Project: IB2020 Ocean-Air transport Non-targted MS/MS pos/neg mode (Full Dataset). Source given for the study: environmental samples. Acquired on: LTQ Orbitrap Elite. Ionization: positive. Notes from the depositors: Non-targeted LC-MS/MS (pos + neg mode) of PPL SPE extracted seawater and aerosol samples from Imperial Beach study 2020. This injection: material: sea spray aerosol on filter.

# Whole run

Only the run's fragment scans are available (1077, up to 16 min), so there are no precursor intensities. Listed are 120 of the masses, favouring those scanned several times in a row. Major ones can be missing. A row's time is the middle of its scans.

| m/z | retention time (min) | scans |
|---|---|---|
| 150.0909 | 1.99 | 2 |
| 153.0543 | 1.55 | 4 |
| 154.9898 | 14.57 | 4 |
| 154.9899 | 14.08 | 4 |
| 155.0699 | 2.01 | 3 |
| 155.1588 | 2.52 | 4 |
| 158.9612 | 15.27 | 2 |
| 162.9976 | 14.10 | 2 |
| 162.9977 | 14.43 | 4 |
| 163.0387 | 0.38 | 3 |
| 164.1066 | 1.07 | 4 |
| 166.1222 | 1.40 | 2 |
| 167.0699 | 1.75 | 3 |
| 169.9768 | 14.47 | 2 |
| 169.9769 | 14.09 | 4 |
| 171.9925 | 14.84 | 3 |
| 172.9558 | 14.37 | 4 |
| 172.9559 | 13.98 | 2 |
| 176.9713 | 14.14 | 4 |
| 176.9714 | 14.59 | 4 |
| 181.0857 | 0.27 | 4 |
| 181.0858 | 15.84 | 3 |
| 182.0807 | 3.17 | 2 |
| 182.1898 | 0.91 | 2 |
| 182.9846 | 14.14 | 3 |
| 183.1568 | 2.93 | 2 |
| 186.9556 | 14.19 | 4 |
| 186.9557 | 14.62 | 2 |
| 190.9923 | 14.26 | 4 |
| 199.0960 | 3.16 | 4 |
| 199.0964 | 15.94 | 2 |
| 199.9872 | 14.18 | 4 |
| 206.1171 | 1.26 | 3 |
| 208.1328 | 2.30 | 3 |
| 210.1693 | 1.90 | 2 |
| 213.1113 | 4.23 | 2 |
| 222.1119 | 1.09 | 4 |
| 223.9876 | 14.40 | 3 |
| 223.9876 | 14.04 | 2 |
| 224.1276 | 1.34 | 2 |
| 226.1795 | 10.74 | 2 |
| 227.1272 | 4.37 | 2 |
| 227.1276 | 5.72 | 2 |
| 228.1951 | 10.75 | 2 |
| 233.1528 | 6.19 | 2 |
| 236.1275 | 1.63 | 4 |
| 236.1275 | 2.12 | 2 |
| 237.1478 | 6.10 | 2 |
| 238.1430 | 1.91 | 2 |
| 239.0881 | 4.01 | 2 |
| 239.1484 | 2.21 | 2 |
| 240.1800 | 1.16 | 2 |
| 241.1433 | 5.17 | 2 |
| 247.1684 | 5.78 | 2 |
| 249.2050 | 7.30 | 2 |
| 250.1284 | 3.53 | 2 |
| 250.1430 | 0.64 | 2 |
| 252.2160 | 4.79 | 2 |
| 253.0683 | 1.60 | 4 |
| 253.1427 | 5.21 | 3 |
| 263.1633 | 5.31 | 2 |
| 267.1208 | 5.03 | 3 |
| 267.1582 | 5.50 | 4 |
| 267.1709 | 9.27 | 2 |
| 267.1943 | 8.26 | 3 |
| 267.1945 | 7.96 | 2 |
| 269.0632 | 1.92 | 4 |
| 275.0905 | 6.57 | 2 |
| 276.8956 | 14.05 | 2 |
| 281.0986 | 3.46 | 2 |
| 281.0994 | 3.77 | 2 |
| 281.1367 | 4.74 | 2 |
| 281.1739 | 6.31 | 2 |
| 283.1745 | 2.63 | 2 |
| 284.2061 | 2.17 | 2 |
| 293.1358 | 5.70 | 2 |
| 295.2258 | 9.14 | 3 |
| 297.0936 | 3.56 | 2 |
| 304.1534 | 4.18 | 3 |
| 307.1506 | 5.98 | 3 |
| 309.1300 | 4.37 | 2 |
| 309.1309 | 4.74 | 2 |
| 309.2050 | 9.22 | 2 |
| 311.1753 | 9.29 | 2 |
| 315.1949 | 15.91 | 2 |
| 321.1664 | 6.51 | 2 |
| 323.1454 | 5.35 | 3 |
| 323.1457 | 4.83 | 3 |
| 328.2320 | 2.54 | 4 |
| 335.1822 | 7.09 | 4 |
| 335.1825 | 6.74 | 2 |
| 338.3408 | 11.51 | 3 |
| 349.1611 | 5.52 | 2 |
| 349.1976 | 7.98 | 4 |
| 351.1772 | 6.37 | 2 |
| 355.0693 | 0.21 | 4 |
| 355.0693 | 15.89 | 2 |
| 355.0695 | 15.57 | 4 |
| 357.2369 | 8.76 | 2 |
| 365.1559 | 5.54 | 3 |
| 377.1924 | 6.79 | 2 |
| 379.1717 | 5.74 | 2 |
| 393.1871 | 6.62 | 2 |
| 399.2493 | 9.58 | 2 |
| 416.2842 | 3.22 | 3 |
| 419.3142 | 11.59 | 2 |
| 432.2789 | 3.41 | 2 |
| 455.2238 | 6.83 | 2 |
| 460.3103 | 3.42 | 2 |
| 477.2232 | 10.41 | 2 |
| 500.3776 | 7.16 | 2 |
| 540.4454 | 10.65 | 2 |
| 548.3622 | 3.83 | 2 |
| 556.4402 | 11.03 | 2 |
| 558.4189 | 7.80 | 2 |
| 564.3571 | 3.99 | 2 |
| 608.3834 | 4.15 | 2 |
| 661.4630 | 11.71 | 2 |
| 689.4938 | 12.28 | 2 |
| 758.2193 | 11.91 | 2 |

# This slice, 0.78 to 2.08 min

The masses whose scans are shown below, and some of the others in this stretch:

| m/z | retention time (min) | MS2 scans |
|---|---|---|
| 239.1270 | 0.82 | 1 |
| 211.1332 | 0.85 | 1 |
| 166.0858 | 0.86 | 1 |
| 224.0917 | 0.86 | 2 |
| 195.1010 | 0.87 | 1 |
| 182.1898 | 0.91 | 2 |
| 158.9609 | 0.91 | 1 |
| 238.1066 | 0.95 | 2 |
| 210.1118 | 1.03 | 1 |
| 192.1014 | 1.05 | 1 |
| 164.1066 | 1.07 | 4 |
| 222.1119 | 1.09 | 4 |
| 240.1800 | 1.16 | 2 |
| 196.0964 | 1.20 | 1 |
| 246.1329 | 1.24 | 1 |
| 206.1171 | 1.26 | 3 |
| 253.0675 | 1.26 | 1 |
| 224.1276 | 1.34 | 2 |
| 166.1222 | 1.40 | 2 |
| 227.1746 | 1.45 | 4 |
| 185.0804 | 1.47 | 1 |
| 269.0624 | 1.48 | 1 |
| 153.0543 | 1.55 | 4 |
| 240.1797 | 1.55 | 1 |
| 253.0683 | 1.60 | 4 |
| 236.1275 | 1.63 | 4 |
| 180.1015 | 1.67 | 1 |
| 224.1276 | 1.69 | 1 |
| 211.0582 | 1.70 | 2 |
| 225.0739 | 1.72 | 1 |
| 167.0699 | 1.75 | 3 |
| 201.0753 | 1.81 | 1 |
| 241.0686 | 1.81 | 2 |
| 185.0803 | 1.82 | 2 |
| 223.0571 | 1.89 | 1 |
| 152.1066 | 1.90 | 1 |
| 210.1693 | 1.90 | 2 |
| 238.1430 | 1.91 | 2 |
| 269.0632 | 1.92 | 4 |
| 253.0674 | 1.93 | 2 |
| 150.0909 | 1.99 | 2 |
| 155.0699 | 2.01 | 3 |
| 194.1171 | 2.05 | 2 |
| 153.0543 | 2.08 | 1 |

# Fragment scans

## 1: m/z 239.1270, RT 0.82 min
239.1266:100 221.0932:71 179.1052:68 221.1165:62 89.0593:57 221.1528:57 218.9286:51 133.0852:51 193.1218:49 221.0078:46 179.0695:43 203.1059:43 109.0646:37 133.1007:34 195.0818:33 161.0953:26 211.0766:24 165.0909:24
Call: Ion formula C13H19O4+; adduct and structure open.
Ranked candidates for C13H18O4 [M+H]+:
Marinopyrone A, COc1c(C)c(C=CC(C)CO)oc(=O)c1C 0.07
CC12C=CC3(OO1)C(C)(C)CCC(=O)C3(C)O2 0.03
not listed 0.90
Annotated peaks:
239.1266 C13H19O4+ precursor
221.1165 C13H17O3+ (loss of H2O)
203.1059 C13H15O2+ (loss of 2 H2O)
193.1218 C12H17O2+ (loss of CH2O2)
179.1052 C11H15O2+ (loss of C2H4O2)
179.0695 C10H11O3+ (loss of C3H8O)
165.0909 C10H13O2+ (loss of C3H6O2)
161.0953 C11H13O+ (loss of C2H6O3)
133.1007 C10H13+
133.0852 C6H13O3+
109.0646 C7H9O+
89.0593 C4H9O2+

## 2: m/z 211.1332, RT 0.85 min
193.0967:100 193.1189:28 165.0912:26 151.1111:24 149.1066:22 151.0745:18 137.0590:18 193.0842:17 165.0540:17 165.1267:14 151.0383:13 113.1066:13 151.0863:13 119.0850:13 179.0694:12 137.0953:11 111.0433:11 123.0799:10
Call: Precursor loses CH2O2 to 165.1267, C2H6O to 165.0912, C2H4O2 to 151.1111. By mass alone: 165.1267 C11H17O+, 151.1111 C10H15O+, 151.0863 C8H11N2O+, 137.0953 C9H13O+, 123.0799 C8H11O+, 119.0850 C9H11+, 111.0433 C6H7O2+.

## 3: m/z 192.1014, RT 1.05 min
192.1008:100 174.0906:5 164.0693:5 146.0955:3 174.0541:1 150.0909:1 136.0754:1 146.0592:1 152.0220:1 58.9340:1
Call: Ion formula C11H14NO2+; adduct and structure open.
Annotated peaks:
192.1008 C11H14NO2+ precursor
174.0906 C11H12NO+ (loss of H2O)
164.0693 C9H10NO2+ (loss of C2H4)
150.0909 C9H12NO+ (loss of C2H2O)
146.0955 C10H12N+ (loss of CH2O2)
146.0592 C9H8NO+ (loss of C2H6O)
136.0754 C8H10NO+ (loss of C3H4O)

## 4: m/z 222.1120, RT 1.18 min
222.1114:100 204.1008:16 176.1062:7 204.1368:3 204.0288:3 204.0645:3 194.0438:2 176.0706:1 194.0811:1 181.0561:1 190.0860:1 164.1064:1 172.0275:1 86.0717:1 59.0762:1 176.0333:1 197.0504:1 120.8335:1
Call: C12H16NO3+; most likely C12H15NO3 as [M+H]+. No structure assigned. This scan alone may not settle the call.
Annotated peaks:
222.1114 C12H16NO3+ precursor
204.1008 C12H14NO2+ (loss of H2O)
194.0811 C10H12NO3+ (loss of C2H4)
190.0860 C11H12NO2+ (loss of CH4O)
176.1062 C11H14NO+ (loss of CH2O2)
176.0706 C10H10NO2+ (loss of C2H6O)
164.1064 C10H14NO+ (loss of C2H2O2)

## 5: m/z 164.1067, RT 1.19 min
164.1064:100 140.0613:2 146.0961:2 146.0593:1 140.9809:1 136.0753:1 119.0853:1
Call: C10H14NO+; most likely C10H13NO as [M+H]+. No structure assigned.

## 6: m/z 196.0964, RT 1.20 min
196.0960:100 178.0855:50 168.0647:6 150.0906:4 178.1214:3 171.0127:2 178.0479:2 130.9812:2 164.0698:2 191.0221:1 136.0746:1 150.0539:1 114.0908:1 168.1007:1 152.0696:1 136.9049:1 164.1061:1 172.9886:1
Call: Ion formula C10H14NO3+; adduct and structure open.
Annotated peaks:
196.0960 C10H14NO3+ precursor
178.0855 C10H12NO2+ (loss of H2O)
168.0647 C8H10NO3+ (loss of C2H4)
150.0906 C9H12NO+ (loss of CH2O2)

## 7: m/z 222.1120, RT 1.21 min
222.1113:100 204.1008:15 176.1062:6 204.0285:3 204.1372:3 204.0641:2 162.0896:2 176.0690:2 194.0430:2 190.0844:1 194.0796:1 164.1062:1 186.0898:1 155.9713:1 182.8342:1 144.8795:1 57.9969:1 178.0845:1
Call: C12H16NO3+; most likely C12H15NO3 as [M+H]+. No structure assigned. This scan alone may not settle the call.
Annotated peaks:
222.1113 C12H16NO3+ precursor
204.1008 C12H14NO2+ (loss of H2O)
194.0796 C10H12NO3+ (loss of C2H4)
186.0898 C12H12NO+ (loss of 2 H2O)
176.1062 C11H14NO+ (loss of CH2O2)
176.0690 C10H10NO2+ (loss of C2H6O)
164.1062 C10H14NO+ (loss of C2H2O2)

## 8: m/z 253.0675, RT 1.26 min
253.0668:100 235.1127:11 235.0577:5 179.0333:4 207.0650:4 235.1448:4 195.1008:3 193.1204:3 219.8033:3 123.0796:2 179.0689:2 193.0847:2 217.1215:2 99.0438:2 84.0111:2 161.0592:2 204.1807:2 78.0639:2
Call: Best ion formula, uncertain: C10H14NaO6+. This scan alone may not settle the call.

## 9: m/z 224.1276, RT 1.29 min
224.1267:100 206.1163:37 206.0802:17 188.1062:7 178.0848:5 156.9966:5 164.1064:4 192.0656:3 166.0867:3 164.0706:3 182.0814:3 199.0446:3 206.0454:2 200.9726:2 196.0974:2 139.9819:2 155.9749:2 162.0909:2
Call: Ion formula C12H18NO3+; adduct and structure open. This scan alone may not settle the call.
Annotated peaks:
224.1267 C12H18NO3+ precursor
206.1163 C12H16NO2+ (loss of H2O)
188.1062 C12H14NO+ (loss of 2 H2O)
182.0814 C9H12NO3+ (loss of C3H6)
178.0848 C10H12NO2+ (loss of C2H6O)
164.1064 C10H14NO+ (loss of C2H4O2)
164.0706 C9H10NO2+ (loss of C3H8O)
162.0909 C10H12NO+ (loss of C2H6O2)

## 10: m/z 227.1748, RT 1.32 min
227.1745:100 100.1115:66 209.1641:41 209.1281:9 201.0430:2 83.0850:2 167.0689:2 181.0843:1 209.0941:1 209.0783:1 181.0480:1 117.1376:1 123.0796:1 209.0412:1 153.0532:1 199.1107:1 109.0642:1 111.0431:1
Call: Tentatively 1,8-diazacyclotetradecane-2,7-dione, O=C1CCCCC(=O)NCCCCCCN1 (C12H22N2O2, [M+H]+).
Ranked candidates for C12H22N2O2 [M+H]+:
1,8-diazacyclotetradecane-2,7-dione, O=C1CCCCC(=O)NCCCCCCN1 0.62
not listed 0.38
Annotated peaks:
227.1745 C12H23N2O2+ precursor
209.1641 C12H21N2O+ (loss of H2O)
100.1115 C6H14N+

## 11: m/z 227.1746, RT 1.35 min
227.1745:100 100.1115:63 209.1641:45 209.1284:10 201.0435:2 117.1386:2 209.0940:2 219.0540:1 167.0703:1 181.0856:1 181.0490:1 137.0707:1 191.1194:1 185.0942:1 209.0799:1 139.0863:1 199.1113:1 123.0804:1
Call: Tentatively 1,8-diazacyclotetradecane-2,7-dione, O=C1CCCCC(=O)NCCCCCCN1 (C12H22N2O2, [M+H]+).
Ranked candidates for C12H22N2O2 [M+H]+:
1,8-diazacyclotetradecane-2,7-dione, O=C1CCCCC(=O)NCCCCCCN1 0.62
not listed 0.38
Annotated peaks:
227.1745 C12H23N2O2+ precursor
209.1641 C12H21N2O+ (loss of H2O)
100.1115 C6H14N+

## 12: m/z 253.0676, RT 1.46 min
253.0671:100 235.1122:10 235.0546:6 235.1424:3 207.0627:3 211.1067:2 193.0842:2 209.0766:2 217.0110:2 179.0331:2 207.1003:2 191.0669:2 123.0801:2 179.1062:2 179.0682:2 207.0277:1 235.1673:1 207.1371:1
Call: Best ion formula, uncertain: C10H14NaO6+. This scan alone may not settle the call.

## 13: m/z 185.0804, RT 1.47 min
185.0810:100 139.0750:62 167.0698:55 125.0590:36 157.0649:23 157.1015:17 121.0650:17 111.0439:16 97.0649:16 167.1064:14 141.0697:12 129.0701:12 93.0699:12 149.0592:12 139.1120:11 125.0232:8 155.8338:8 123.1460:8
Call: C9H13O4+; most likely C9H12O4 as [M+H]+. No structure assigned.
Annotated peaks:
185.0810 C9H13O4+ precursor
167.0698 C9H11O3+ (loss of H2O)
149.0592 C9H9O2+ (loss of 2 H2O)
139.0750 C8H11O2+ (loss of CH2O2)
125.0590 C7H9O2+ (loss of C2H4O2)
125.0232 C6H5O3+ (loss of C3H8O)
121.0650 C8H9O+ (loss of CH2O2 + H2O)
111.0439 C6H7O2+ (loss of C3H6O2)
97.0649 C6H9O+ (loss of C3H4O3)
93.0699 C7H9+ (loss of C2H4O4)

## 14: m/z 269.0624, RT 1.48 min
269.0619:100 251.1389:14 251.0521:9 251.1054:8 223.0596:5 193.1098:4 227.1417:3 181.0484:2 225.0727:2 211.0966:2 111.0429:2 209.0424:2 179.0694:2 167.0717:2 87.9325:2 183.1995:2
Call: Best ion formula, uncertain: C10H14NaO7+.

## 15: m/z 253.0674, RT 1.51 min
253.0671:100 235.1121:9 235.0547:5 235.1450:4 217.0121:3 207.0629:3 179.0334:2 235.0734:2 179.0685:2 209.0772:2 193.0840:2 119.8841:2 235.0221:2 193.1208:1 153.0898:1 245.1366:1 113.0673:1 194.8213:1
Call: Best ion formula, uncertain: C10H14NaO6+. This scan alone may not settle the call.

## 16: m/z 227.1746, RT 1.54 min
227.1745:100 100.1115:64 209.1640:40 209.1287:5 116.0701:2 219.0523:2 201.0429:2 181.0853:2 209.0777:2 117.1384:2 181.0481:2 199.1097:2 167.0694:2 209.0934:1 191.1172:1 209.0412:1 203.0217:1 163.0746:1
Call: C12H23N2O2+; most likely C12H22N2O2 as [M+H]+. No structure assigned. This scan alone may not settle the call.
Annotated peaks:
227.1745 C12H23N2O2+ precursor
209.1640 C12H21N2O+ (loss of H2O)
100.1115 C6H14N+

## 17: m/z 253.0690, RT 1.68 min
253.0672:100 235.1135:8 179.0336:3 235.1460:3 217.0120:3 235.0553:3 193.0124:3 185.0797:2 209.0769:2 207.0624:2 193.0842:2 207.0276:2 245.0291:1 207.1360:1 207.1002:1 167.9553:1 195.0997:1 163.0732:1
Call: Precursor loses CH2O2 to 207.0624, C2H6O to 207.0276.

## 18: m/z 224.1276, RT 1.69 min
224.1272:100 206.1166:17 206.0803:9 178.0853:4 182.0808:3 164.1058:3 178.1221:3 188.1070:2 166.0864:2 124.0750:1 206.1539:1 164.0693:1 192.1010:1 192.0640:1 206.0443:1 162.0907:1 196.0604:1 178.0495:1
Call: Ion formula C12H18NO3+; adduct and structure open.
Annotated peaks:
224.1272 C12H18NO3+ precursor
206.1166 C12H16NO2+ (loss of H2O)
192.1010 C11H14NO2+ (loss of CH4O)
188.1070 C12H14NO+ (loss of 2 H2O)
182.0808 C9H12NO3+ (loss of C3H6)
178.1221 C11H16NO+ (loss of CH2O2)
178.0853 C10H12NO2+ (loss of C2H6O)
166.0864 C9H12NO2+ (loss of C3H6O)
164.1058 C10H14NO+ (loss of C2H4O2)
164.0693 C9H10NO2+ (loss of C3H8O)
162.0907 C10H12NO+ (loss of C2H6O2)
124.0750 C7H10NO+

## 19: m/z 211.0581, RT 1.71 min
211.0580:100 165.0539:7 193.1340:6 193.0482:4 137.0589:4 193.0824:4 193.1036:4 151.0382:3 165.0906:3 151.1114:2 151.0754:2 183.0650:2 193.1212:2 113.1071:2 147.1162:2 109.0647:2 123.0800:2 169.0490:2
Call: Precursor loses H2O to 193.0482, CH2O2 to 165.0539, C2H4O2 to 151.0382, C2H2O3 to 137.0589. By mass alone: 169.0490 C8H9O4+, 123.0800 C8H11O+, 109.0647 C7H9O+.

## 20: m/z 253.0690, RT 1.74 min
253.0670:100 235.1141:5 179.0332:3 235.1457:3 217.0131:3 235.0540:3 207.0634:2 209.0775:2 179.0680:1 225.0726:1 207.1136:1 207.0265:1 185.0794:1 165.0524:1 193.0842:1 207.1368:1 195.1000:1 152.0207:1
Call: Precursor loses CH2O2 to 207.0634, C2H6O to 207.0265, C2H2O3 to 179.0680.

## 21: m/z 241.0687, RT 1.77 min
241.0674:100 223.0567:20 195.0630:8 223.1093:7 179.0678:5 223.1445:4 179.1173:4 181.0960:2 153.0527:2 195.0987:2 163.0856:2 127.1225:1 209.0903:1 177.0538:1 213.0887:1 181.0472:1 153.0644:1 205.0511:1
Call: Precursor loses CH2O2 to 195.0630.

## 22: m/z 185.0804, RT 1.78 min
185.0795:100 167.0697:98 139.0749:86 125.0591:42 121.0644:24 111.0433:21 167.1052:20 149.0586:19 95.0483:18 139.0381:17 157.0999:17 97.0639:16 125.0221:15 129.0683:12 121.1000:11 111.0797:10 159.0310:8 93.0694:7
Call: C9H13O4+; most likely C9H12O4 as [M+H]+. No structure assigned.
Annotated peaks:
185.0795 C9H13O4+ precursor
167.0697 C9H11O3+ (loss of H2O)
149.0586 C9H9O2+ (loss of 2 H2O)
139.0749 C8H11O2+ (loss of CH2O2)
139.0381 C7H7O3+ (loss of C2H6O)
125.0591 C7H9O2+ (loss of C2H4O2)
125.0221 C6H5O3+ (loss of C3H8O)
121.0644 C8H9O+ (loss of CH2O2 + H2O)
111.0797 C7H11O+ (loss of C2H2O3)
111.0433 C6H7O2+ (loss of C3H6O2)
97.0639 C6H9O+ (loss of C3H4O3)
95.0483 C6H7O+ (loss of C3H6O3)
93.0694 C7H9+ (loss of C2H4O4)

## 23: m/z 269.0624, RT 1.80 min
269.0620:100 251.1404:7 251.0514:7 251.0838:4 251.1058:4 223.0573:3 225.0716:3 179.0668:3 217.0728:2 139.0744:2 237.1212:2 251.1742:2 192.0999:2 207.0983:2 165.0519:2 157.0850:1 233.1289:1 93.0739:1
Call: Ion formula C10H14NaO7+; adduct and structure open. This scan alone may not settle the call.

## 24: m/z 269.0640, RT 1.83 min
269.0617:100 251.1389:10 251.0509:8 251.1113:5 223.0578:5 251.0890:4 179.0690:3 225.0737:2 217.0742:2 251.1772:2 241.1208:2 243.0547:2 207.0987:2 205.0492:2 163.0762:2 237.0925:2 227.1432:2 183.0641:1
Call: Precursor loses CO2 to 225.0737, CH2O2 to 223.0578, C3H2O3 to 183.0641.

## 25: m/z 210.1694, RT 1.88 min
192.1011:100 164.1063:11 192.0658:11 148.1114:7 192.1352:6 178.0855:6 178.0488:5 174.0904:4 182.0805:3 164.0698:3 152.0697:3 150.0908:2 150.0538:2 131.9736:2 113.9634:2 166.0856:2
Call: Ion formula C9H24NO4+; adduct and structure open. Another ion of the same compound would help confirm this.

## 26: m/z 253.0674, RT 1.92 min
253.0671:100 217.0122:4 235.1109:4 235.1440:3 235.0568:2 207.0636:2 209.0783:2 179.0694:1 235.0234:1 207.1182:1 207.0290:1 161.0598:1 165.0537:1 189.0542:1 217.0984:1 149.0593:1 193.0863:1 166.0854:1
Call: C10H14NaO6+; most likely C10H14O6 as [M+Na]+. No structure assigned.

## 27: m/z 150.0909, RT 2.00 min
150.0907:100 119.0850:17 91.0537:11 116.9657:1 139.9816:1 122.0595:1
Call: Ion formula C9H12NO+; adduct and structure open.

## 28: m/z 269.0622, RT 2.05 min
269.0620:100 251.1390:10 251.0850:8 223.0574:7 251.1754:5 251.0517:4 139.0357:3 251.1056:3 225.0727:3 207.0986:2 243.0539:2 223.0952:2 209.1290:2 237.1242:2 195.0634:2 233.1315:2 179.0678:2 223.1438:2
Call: Best ion formula, uncertain: C10H14NaO7+. This scan alone may not settle the call.

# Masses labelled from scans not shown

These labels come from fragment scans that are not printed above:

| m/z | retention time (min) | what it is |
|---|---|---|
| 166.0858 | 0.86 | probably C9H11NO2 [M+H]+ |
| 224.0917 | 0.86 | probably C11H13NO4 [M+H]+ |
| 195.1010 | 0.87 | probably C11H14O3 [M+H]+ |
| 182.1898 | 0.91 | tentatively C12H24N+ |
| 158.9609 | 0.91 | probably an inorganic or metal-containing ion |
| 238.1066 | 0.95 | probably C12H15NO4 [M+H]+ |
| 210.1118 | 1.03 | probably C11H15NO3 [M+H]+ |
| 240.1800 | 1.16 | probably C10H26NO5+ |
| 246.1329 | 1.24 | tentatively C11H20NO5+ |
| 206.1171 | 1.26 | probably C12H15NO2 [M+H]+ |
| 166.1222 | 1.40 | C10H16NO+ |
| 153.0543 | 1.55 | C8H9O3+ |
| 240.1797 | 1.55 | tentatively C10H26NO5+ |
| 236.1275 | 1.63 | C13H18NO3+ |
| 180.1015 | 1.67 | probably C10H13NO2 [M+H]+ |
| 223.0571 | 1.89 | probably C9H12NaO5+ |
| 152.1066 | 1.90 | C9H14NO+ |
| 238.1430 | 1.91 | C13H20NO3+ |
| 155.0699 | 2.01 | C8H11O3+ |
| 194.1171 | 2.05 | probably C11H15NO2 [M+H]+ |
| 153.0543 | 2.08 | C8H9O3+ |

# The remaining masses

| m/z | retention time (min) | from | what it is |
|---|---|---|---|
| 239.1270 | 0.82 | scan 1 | C13H19O4+ |
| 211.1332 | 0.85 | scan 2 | not assigned |
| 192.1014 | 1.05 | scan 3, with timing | probably [M+H-H2O]+ of the molecule that gives 210.1118 (C11H15NO3) |
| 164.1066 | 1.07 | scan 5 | probably C10H13NO [M+H]+ |
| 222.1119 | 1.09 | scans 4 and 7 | probably C12H15NO3 [M+H]+ |
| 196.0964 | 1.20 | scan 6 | C10H14NO3+ |
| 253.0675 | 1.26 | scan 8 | tentatively C10H14NaO6+ |
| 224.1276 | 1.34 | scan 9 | probably C12H18NO3+ |
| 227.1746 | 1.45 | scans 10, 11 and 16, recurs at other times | tentatively 1,8-diazacyclotetradecane-2,7-dione, C12H22N2O2 [M+H]+, usually a lab contaminant (perhaps background, or a peak's tail) |
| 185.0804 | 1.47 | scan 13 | probably C9H12O4 [M+H]+ |
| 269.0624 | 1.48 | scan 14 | tentatively C10H14NaO7+ |
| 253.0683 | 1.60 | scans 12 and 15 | tentatively C10H14NaO6+ |
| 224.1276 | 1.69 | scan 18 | C12H18NO3+ |
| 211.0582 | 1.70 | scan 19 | not assigned |
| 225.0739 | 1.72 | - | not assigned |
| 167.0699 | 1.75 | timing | probably [M+H-H2O]+ of the molecule that gives 185.0803 (C9H12O4) |
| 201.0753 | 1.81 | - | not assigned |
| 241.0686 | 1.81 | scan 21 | not assigned |
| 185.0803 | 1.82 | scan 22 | probably C9H12O4 [M+H]+ |
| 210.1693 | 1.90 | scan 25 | probably C9H24NO4+ |
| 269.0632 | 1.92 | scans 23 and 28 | probably C10H14NaO7+ |
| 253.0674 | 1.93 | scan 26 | probably C10H14O6 [M+Na]+ |
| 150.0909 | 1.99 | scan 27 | probably C9H12NO+ |

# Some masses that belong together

- At 1.03 min, 2 masses probably come from one molecule, C11H15NO3: 210.1118 [M+H]+ and 192.1014 [M+H-H2O]+.
- At 1.82 min, 2 masses probably come from one molecule, C9H12O4: 185.0803 [M+H]+ and 167.0699 [M+H-H2O]+.